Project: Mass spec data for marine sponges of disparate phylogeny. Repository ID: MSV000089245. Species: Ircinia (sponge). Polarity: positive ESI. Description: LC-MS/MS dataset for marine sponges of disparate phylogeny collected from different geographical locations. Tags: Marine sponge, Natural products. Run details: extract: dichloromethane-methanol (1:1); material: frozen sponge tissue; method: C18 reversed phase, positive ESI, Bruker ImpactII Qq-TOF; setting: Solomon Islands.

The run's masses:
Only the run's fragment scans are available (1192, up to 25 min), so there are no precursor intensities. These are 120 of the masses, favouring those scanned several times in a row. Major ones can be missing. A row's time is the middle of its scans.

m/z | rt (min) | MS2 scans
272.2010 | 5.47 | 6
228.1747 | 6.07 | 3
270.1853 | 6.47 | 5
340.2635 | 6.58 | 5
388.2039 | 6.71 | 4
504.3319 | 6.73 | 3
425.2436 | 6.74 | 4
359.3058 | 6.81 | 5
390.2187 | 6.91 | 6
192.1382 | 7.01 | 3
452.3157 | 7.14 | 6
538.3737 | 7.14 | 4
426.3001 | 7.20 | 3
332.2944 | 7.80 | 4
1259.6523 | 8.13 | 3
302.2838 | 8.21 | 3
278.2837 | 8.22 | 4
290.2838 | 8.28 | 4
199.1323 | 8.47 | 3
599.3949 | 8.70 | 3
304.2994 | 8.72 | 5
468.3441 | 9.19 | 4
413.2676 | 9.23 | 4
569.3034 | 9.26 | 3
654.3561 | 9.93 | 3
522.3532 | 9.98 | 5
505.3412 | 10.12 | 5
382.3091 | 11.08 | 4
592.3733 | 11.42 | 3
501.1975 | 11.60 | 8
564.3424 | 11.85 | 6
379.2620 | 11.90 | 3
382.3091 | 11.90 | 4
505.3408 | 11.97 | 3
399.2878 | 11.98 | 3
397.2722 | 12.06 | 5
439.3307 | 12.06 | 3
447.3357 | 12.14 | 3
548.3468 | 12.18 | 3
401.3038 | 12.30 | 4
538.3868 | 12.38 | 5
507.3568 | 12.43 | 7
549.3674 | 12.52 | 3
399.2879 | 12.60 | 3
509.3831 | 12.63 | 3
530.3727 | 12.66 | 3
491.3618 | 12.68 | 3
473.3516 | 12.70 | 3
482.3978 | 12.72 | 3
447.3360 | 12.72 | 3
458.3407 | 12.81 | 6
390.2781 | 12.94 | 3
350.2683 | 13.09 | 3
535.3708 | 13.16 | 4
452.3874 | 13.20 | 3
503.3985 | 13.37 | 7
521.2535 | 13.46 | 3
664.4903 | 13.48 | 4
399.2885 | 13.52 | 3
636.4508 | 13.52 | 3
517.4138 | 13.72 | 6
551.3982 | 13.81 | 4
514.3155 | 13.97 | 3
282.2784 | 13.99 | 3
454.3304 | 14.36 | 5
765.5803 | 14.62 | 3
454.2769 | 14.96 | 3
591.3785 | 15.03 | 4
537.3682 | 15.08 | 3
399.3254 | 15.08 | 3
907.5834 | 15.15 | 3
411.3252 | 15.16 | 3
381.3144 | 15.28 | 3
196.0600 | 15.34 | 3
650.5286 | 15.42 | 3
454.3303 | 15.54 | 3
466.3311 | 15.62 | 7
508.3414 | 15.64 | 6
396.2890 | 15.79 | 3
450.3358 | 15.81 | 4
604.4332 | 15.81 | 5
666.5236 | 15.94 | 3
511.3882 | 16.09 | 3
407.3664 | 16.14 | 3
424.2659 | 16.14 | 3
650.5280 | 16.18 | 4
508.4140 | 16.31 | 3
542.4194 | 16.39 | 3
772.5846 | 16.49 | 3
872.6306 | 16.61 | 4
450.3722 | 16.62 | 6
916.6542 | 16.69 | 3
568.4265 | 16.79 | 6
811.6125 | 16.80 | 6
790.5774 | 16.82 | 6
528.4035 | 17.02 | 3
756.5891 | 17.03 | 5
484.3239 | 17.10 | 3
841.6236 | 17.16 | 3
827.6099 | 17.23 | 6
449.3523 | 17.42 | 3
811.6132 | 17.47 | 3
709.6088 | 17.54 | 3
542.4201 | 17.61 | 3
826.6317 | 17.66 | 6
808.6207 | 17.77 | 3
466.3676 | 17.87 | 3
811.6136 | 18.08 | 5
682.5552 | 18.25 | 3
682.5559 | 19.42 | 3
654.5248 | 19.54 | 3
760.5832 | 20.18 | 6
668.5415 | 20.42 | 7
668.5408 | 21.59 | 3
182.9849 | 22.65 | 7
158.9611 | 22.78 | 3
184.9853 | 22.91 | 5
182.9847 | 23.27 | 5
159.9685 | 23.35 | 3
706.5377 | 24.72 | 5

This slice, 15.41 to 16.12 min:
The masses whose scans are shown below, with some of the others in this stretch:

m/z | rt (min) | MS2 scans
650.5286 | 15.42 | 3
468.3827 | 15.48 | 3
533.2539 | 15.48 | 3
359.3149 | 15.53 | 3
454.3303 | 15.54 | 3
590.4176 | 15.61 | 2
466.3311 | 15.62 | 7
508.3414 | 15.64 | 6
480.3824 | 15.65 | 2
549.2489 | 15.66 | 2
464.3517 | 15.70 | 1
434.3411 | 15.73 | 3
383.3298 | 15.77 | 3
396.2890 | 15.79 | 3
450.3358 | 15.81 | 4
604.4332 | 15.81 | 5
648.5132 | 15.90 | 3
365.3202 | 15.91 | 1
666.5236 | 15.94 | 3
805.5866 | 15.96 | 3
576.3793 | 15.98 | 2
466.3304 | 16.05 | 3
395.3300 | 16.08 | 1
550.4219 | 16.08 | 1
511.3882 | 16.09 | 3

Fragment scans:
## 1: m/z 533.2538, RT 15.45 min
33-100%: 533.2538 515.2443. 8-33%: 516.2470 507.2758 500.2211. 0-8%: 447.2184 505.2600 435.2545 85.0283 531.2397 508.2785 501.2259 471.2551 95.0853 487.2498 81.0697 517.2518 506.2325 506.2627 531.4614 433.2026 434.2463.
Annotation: Losses from the precursor: H2O to 515.2443, CO to 505.2600. By mass alone: 95.0853 C7H11+, 85.0283 C4H5O2+, 81.0697 C6H9+.

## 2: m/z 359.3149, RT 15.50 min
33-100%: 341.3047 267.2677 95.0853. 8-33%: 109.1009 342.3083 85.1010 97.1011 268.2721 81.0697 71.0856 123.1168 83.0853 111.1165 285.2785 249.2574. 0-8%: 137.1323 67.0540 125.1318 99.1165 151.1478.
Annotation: Level 3: C21H42O4 | [M+H]+ | MG 18:0 or isomer. Belongs to monoacylglycerol.
Peaks: 67.0540 C5H7+; 71.0856 C5H11+; 81.0697 C6H9+; 83.0853 C6H11+; 85.1010 C6H13+; 95.0853 C7H11+; 97.1011 C7H13+; 99.1165 C7H15+; 109.1009 C8H13+; 111.1165 C8H15+; 123.1168 C9H15+; 125.1318 C9H17+; 137.1323 C10H17+; 151.1478 C11H19+; 249.2574 C18H33+; 267.2677 C18H35O+ loss of C3H8O3; 285.2785 C18H37O2+ loss of C3H6O2; 341.3047 C21H41O3+ loss of H2O

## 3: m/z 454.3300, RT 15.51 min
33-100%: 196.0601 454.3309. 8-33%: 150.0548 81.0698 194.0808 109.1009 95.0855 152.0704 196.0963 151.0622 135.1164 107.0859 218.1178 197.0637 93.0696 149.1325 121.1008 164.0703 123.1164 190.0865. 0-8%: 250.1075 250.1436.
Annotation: Ion C29H44NO3+, likely [M+H]+ of C29H43NO3; structure open. A better scan would help confirm this. Estimated probability 0.89.
Peaks: 81.0698 C6H9+; 93.0696 C7H9+; 95.0855 C7H11+; 107.0859 C8H11+; 109.1009 C8H13+; 121.1008 C9H13+; 123.1164 C9H15+; 135.1164 C10H15+; 149.1325 C11H17+; 150.0548 C8H8NO2+; 151.0622 C8H9NO2+•; 152.0704 C8H10NO2+; 164.0703 C9H10NO2+; 190.0865 C11H12NO2+; 194.0808 C10H12NO3+; 196.0963 C10H14NO3+; 218.1178 C13H16NO2+; 250.1436 C14H20NO3+; 454.3309 C29H44NO3+ (precursor)

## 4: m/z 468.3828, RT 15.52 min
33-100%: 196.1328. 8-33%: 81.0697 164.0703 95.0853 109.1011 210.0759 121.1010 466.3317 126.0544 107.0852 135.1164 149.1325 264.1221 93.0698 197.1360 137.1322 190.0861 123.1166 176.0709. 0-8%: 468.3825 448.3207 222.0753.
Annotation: Candidate ion formulas, none certain: C31H50NO2+, score 0.71. If C31H50NO2+: assigned ions: 196.1328 C11H18NO2+, 190.0861 C11H12NO2+, 176.0709 C10H10NO2+, 164.0703 C9H10NO2+, 149.1325 C11H17+, 137.1322 C10H17+, 135.1164 C10H15+, 126.0544 C6H8NO2+, 123.1166 C9H15+, 121.1010 C9H13+, 109.1011 C8H13+, 107.0852 C8H11+, 95.0853 C7H11+, 93.0698 C7H9+, 81.0697 C6H9+.

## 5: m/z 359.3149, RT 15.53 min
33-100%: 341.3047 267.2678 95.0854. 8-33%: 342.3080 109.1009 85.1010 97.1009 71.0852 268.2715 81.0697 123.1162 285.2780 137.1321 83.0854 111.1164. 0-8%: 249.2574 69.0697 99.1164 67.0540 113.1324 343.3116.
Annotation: Level 3: C21H42O4 | [M+H]+ | MG 18:0 or isomer.
Peaks: 67.0540 C5H7+; 69.0697 C5H9+; 71.0852 C5H11+; 81.0697 C6H9+; 83.0854 C6H11+; 85.1010 C6H13+; 95.0854 C7H11+; 97.1009 C7H13+; 99.1164 C7H15+; 109.1009 C8H13+; 111.1164 C8H15+; 123.1162 C9H15+; 137.1321 C10H17+; 249.2574 C18H33+; 267.2678 C18H35O+ loss of C3H8O3; 285.2780 C18H37O2+ loss of C3H6O2; 341.3047 C21H41O3+ loss of H2O

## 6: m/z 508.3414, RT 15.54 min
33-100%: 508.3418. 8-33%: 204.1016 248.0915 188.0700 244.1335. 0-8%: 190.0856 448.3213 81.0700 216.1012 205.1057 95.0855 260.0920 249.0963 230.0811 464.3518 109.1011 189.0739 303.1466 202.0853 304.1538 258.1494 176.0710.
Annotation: Ion C32H46NO4+, likely [M+H]+ of C32H45NO4; structure open. Estimated probability 0.77.
Peaks: 81.0700 C6H9+; 95.0855 C7H11+; 109.1011 C8H13+; 176.0710 C10H10NO2+; 188.0700 C11H10NO2+; 190.0856 C11H12NO2+; 202.0853 C12H12NO2+; 204.1016 C12H14NO2+; 216.1012 C13H14NO2+; 230.0811 C13H12NO3+; 244.1335 C15H18NO2+; 248.0915 C13H14NO4+; 260.0920 C14H14NO4+; 304.1538 C17H22NO4+; 448.3213 C30H42NO2+ loss of C2H4O2; 464.3518 C31H46NO2+ loss of CO2; 508.3418 C32H46NO4+ (precursor)

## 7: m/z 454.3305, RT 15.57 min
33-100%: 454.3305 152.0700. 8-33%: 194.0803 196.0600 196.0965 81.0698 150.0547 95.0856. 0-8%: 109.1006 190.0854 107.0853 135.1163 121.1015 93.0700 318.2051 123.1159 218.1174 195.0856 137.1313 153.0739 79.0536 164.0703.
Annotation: Ion C29H44NO3+, likely [M+H]+ of C29H43NO3; structure open. Estimated probability 0.92.
Peaks: 79.0536 C6H7+; 81.0698 C6H9+; 93.0700 C7H9+; 95.0856 C7H11+; 107.0853 C8H11+; 109.1006 C8H13+; 121.1015 C9H13+; 123.1159 C9H15+; 135.1163 C10H15+; 137.1313 C10H17+; 150.0547 C8H8NO2+; 152.0700 C8H10NO2+; 164.0703 C9H10NO2+; 190.0854 C11H12NO2+; 194.0803 C10H12NO3+; 196.0965 C10H14NO3+; 218.1174 C13H16NO2+; 318.2051 C19H28NO3+; 454.3305 C29H44NO3+ (precursor)

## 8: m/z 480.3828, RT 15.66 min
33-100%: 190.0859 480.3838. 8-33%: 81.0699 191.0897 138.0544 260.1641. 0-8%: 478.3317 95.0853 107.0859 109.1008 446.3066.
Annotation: Candidate ion formulas, none certain: C32H50NO2+, score 0.86. If C32H50NO2+: assigned product ions: 260.1641 C16H22NO2+, 190.0859 C11H12NO2+, 138.0544 C7H8NO2+, 109.1008 C8H13+, 107.0859 C8H11+, 95.0853 C7H11+, 81.0699 C6H9+.

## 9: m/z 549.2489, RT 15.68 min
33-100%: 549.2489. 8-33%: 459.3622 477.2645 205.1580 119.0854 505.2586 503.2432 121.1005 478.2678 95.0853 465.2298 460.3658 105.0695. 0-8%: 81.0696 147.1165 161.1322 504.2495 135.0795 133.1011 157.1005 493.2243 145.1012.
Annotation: Ion C33H33N4O4+, likely [M+H]+ of C33H32N4O4; structure open. A better scan would help confirm this. Estimated probability 0.78.
Candidates for C33H32N4O4 [M+H]+, with the chance of each: C=Cc1c(C)c2cc3nc4c5c6nc(cc7[nH]c(cc1[nH]2)c(C)c7CC)C(C)=C6C(=O)OC5(O)C(=O)CCC4C3C (0.15); C=Cc1c(C)c2cc3nc(c4c5[nH]c(cc6nc(cc1[nH]2)C(C)=C6CC)c(C)c5C(=O)OC4=O)C(CCC=O)C3C (in silico) (0.06); other (0.79)
Peaks: 81.0696 C6H9+; 95.0853 C7H11+; 105.0695 C8H9+; 119.0854 C9H11+; 121.1005 C9H13+; 133.1011 C10H13+; 135.0795 C9H11O+; 145.1012 C11H13+; 147.1165 C11H15+; 157.1005 C12H13+; 161.1322 C12H17+; 205.1580 C14H21O+; 465.2298 C31H31NO3+•; 477.2645 C31H33N4O+ loss of C2O3; 503.2432 C32H31N4O2+ loss of CH2O2; 504.2495 C32H32N4O2+•; 505.2586 C32H33N4O2+ loss of CO2; 549.2489 C33H33N4O4+ (precursor)

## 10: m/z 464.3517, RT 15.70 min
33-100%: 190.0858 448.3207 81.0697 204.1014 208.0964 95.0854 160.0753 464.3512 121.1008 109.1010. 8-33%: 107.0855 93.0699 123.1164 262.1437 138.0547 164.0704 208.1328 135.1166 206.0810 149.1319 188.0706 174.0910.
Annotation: Candidate ion formulas, none certain: C31H46NO2+, score 0.66. If C31H46NO2+: assigned ions: 448.3207 C30H42NO2+, 208.1328 C12H18NO2+, 204.1014 C12H14NO2+, 190.0858 C11H12NO2+, 188.0706 C11H10NO2+, 174.0910 C11H12NO+, 164.0704 C9H10NO2+, 160.0753 C10H10NO+, 149.1319 C11H17+, 138.0547 C7H8NO2+, 135.1166 C10H15+, 123.1164 C9H15+, 121.1008 C9H13+, 109.1010 C8H13+, 107.0855 C8H11+, 95.0854 C7H11+, 93.0699 C7H9+, 81.0697 C6H9+.

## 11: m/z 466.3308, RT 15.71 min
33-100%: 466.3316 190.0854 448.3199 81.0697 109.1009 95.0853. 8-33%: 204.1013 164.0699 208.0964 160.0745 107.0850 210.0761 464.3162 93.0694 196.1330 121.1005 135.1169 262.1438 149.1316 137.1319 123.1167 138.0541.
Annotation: Tentative composition C30H44NO3+. Estimated probability 0.83.
Peaks: 81.0697 C6H9+; 93.0694 C7H9+; 95.0853 C7H11+; 107.0850 C8H11+; 109.1009 C8H13+; 121.1005 C9H13+; 123.1167 C9H15+; 135.1169 C10H15+; 137.1319 C10H17+; 138.0541 C7H8NO2+; 149.1316 C11H17+; 160.0745 C10H10NO+; 164.0699 C9H10NO2+; 190.0854 C11H12NO2+; 196.1330 C11H18NO2+; 204.1013 C12H14NO2+; 208.0964 C11H14NO3+; 262.1438 C15H20NO3+; 448.3199 C30H42NO2+ loss of H2O; 466.3316 C30H44NO3+ (precursor)

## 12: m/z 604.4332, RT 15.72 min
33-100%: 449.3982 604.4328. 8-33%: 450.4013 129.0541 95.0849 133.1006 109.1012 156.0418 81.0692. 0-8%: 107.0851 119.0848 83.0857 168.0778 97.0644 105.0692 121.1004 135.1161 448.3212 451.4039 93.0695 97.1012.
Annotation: Tentative composition C32H63NO7P+. Estimated probability 0.84. Class: Glycerophospholipids.
Peaks: 81.0692 C6H9+; 83.0857 C6H11+; 93.0695 C7H9+; 95.0849 C7H11+; 97.0644 C6H9O+; 97.1012 C7H13+; 105.0692 C8H9+; 107.0851 C8H11+; 109.1012 C8H13+; 119.0848 C9H11+; 121.1004 C9H13+; 129.0541 C6H9O3+; 133.1006 C10H13+; 135.1161 C10H15+; 156.0418 C3H11NO4P+; 168.0778 C5H15NO3P+; 449.3982 C29H53O3+; 604.4328 C32H63NO7P+ (precursor)

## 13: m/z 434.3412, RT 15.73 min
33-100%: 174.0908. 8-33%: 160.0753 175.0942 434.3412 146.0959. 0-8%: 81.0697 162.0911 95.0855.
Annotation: Tentative composition C30H44NO+. Estimated probability 0.51.
Peaks: 81.0697 C6H9+; 95.0855 C7H11+; 146.0959 C10H12N+; 160.0753 C10H10NO+; 162.0911 C10H12NO+; 174.0908 C11H12NO+; 434.3412 C30H44NO+ (precursor)

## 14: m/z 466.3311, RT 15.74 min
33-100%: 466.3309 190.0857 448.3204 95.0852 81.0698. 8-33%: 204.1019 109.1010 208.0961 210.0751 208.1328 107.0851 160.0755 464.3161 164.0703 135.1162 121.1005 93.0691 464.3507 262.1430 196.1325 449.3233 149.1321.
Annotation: Tentative composition C30H44NO3+. Estimated probability 0.83.
Peaks: 81.0698 C6H9+; 93.0691 C7H9+; 95.0852 C7H11+; 107.0851 C8H11+; 109.1010 C8H13+; 121.1005 C9H13+; 135.1162 C10H15+; 149.1321 C11H17+; 160.0755 C10H10NO+; 164.0703 C9H10NO2+; 190.0857 C11H12NO2+; 196.1325 C11H18NO2+; 204.1019 C12H14NO2+; 208.0961 C11H14NO3+; 208.1328 C12H18NO2+; 262.1430 C15H20NO3+; 448.3204 C30H42NO2+ loss of H2O; 466.3309 C30H44NO3+ (precursor)

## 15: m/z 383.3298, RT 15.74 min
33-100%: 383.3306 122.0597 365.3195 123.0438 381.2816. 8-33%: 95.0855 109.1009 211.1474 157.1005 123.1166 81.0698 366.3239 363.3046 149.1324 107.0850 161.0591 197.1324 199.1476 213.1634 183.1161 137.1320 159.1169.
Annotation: Tentative composition C27H43O+. Estimated probability 0.78.
Peaks: 81.0698 C6H9+; 95.0855 C7H11+; 107.0850 C8H11+; 109.1009 C8H13+; 123.1166 C9H15+; 137.1320 C10H17+; 149.1324 C11H17+; 157.1005 C12H13+; 159.1169 C12H15+; 183.1161 C14H15+; 197.1324 C15H17+; 199.1476 C15H19+; 211.1474 C16H19+; 213.1634 C16H21+; 365.3195 C27H41+ loss of H2O; 383.3306 C27H43O+ (precursor)

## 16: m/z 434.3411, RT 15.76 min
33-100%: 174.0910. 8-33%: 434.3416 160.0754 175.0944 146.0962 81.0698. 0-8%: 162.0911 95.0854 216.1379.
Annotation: Tentative composition C30H44NO+. Estimated probability 0.51.
Peaks: 81.0698 C6H9+; 95.0854 C7H11+; 146.0962 C10H12N+; 160.0754 C10H10NO+; 162.0911 C10H12NO+; 174.0910 C11H12NO+; 216.1379 C14H18NO+; 434.3416 C30H44NO+ (precursor)

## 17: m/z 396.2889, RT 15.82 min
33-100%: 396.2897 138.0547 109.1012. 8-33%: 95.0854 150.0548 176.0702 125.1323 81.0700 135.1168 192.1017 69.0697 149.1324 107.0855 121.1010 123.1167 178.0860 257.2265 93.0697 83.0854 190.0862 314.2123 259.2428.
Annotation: Ion C26H38NO2+, likely [M+H]+ of C26H37NO2; structure open. Estimated probability 0.80.
Peaks: 69.0697 C5H9+; 81.0700 C6H9+; 83.0854 C6H11+; 93.0697 C7H9+; 95.0854 C7H11+; 107.0855 C8H11+; 109.1012 C8H13+; 121.1010 C9H13+; 123.1167 C9H15+; 125.1323 C9H17+; 135.1168 C10H15+; 138.0547 C7H8NO2+; 149.1324 C11H17+; 150.0548 C8H8NO2+; 176.0702 C10H10NO2+; 178.0860 C10H12NO2+; 190.0862 C11H12NO2+; 192.1017 C11H14NO2+; 257.2265 C19H29+; 396.2897 C26H38NO2+ (precursor)

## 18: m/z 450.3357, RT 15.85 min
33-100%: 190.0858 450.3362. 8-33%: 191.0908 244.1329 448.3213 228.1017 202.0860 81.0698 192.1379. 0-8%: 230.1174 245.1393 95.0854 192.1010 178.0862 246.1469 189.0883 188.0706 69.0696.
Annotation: Ion C30H44NO2+, likely [M+H]+ of C30H43NO2; structure open. Estimated probability 0.76.
Peaks: 81.0698 C6H9+; 95.0854 C7H11+; 178.0862 C10H12NO2+; 190.0858 C11H12NO2+; 192.1010 C11H14NO2+; 192.1379 C12H18NO+; 202.0860 C12H12NO2+; 228.1017 C14H14NO2+; 230.1174 C14H16NO2+; 244.1329 C15H18NO2+; 450.3362 C30H44NO2+ (precursor)

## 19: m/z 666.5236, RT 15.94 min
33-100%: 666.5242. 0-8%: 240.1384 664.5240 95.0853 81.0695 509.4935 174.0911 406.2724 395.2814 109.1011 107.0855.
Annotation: Tentative composition C46H68NO2+. Estimated probability 0.58.
Peaks: 81.0695 C6H9+; 95.0853 C7H11+; 107.0855 C8H11+; 109.1011 C8H13+; 174.0911 C11H12NO+; 240.1384 C16H18NO+; 395.2814 C26H37NO2+•; 406.2724 C27H36NO2+; 509.4935 C36H63N+•; 666.5242 C46H68NO2+ (precursor)

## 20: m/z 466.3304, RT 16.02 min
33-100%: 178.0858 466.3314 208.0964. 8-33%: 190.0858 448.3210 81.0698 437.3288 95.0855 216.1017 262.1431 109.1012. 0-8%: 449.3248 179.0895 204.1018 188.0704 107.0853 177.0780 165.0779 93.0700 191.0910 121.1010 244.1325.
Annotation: Tentative composition C30H44NO3+. Estimated probability 0.81.
Peaks: 81.0698 C6H9+; 93.0700 C7H9+; 95.0855 C7H11+; 107.0853 C8H11+; 109.1012 C8H13+; 121.1010 C9H13+; 178.0858 C10H12NO2+; 188.0704 C11H10NO2+; 190.0858 C11H12NO2+; 204.1018 C12H14NO2+; 208.0964 C11H14NO3+; 216.1017 C13H14NO2+; 244.1325 C15H18NO2+; 262.1431 C15H20NO3+; 437.3288 C29H43NO2+•; 448.3210 C30H42NO2+ loss of H2O; 466.3314 C30H44NO3+ (precursor)

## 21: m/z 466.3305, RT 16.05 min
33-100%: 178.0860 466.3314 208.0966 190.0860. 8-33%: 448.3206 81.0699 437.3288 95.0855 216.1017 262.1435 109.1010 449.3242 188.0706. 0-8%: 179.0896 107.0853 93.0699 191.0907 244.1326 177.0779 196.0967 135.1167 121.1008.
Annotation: Tentative composition C30H44NO3+. Estimated probability 0.81.
Peaks: 81.0699 C6H9+; 93.0699 C7H9+; 95.0855 C7H11+; 107.0853 C8H11+; 109.1010 C8H13+; 121.1008 C9H13+; 135.1167 C10H15+; 178.0860 C10H12NO2+; 188.0706 C11H10NO2+; 190.0860 C11H12NO2+; 196.0967 C10H14NO3+; 208.0966 C11H14NO3+; 216.1017 C13H14NO2+; 244.1326 C15H18NO2+; 262.1435 C15H20NO3+; 437.3288 C29H43NO2+•; 448.3206 C30H42NO2+ loss of H2O; 466.3314 C30H44NO3+ (precursor)

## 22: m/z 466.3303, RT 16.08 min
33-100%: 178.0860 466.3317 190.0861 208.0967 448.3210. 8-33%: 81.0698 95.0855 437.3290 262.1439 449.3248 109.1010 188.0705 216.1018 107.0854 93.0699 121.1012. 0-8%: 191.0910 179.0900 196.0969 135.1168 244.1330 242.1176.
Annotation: Tentative composition C30H44NO3+. Estimated probability 0.81.
Peaks: 81.0698 C6H9+; 93.0699 C7H9+; 95.0855 C7H11+; 107.0854 C8H11+; 109.1010 C8H13+; 121.1012 C9H13+; 135.1168 C10H15+; 178.0860 C10H12NO2+; 188.0705 C11H10NO2+; 190.0861 C11H12NO2+; 196.0969 C10H14NO3+; 208.0967 C11H14NO3+; 216.1018 C13H14NO2+; 242.1176 C15H16NO2+; 244.1330 C15H18NO2+; 262.1439 C15H20NO3+; 437.3290 C29H43NO2+•; 448.3210 C30H42NO2+ loss of H2O; 466.3317 C30H44NO3+ (precursor)

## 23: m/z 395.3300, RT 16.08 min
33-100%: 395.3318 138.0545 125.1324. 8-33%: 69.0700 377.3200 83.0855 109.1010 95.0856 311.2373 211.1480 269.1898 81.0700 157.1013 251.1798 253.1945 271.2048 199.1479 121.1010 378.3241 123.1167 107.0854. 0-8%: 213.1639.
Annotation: Tentative composition C28H43O+. Estimated probability 0.83.
Candidates for C28H42O [M+H]+, with the chance of each: CC(C)C(C)C=CC(C)C1CCC2C3=CC=C4CC(O)C=CC4(C)C3CCC21C (0.08); 24-methylcholesta-5,7,14,22-tetraen-3beta-ol, CC(C)C(C)C=CC(C)C1CC=C2C3=CC=C4CC(O)CCC4(C)C3CCC21C (0.05); dehydroergosterol, CC(C)C(C)C=CC(C)C1CCC2C3=CC=C4CC(O)CCC4(C)C3=CCC21C (0.05); CC(C=CC(C)C1CCC2C3=CC=C4CCCCC4(C)C3=CCC21C)C(C)CO (0.05); other (0.77)
Peaks: 69.0700 C5H9+; 81.0700 C6H9+; 83.0855 C6H11+; 95.0856 C7H11+; 107.0854 C8H11+; 109.1010 C8H13+; 121.1010 C9H13+; 123.1167 C9H15+; 125.1324 C9H17+; 157.1013 C12H13+; 199.1479 C15H19+; 211.1480 C16H19+; 213.1639 C16H21+; 251.1798 C19H23+; 253.1945 C19H25+; 269.1898 C19H25O+; 271.2048 C19H27O+; 311.2373 C22H31O+ loss of C6H12; 377.3200 C28H41+ loss of H2O; 395.3318 C28H43O+ (precursor)

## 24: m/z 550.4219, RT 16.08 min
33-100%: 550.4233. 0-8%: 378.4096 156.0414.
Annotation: Tentative composition C29H61NO6P+. Estimated probability 0.56.
Peaks: 156.0414 C3H11NO4P+; 378.4096 C26H52N+; 550.4233 C29H61NO6P+ (precursor)

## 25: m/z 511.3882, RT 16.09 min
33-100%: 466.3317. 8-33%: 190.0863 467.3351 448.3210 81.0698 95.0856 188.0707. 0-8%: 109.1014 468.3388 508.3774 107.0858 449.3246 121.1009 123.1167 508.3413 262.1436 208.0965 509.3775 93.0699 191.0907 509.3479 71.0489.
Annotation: Tentative composition C32H51N2O3+. Estimated probability 0.78.
Peaks: 71.0489 C4H7O+; 81.0698 C6H9+; 93.0699 C7H9+; 95.0856 C7H11+; 107.0858 C8H11+; 109.1014 C8H13+; 121.1009 C9H13+; 123.1167 C9H15+; 188.0707 C11H10NO2+; 190.0863 C11H12NO2+; 208.0965 C11H14NO3+; 262.1436 C15H20NO3+; 448.3210 C30H42NO2+; 466.3317 C30H44NO3+ loss of C2H7N

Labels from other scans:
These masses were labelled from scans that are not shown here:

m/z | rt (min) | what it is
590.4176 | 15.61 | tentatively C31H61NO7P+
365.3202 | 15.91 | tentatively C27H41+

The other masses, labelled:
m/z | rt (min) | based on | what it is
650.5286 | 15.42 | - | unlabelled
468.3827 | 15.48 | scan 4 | unlabelled
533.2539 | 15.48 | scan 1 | unlabelled
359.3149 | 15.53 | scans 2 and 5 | tentatively MG 18:0 or an isomer, C21H42O4 [M+H]+
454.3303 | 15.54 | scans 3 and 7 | probably C29H43NO3 [M+H]+
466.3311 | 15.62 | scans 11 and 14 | tentatively C30H44NO3+
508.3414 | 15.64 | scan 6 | probably C32H45NO4 [M+H]+
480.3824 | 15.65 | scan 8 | unlabelled
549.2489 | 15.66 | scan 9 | probably C33H32N4O4 [M+H]+
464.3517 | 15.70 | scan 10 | unlabelled
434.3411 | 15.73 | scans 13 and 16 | tentatively C30H44NO+
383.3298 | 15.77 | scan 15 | tentatively C27H43O+
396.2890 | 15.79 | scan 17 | probably C26H37NO2 [M+H]+
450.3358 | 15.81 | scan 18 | probably C30H43NO2 [M+H]+
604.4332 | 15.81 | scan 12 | tentatively C32H63NO7P+
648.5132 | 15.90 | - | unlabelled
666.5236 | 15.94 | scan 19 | tentatively C46H68NO2+
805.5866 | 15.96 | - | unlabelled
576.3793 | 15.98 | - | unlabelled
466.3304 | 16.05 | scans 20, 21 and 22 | tentatively C30H44NO3+
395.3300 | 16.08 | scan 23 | tentatively C28H43O+
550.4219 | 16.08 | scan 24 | tentatively C29H61NO6P+
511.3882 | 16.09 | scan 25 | tentatively C32H51N2O3+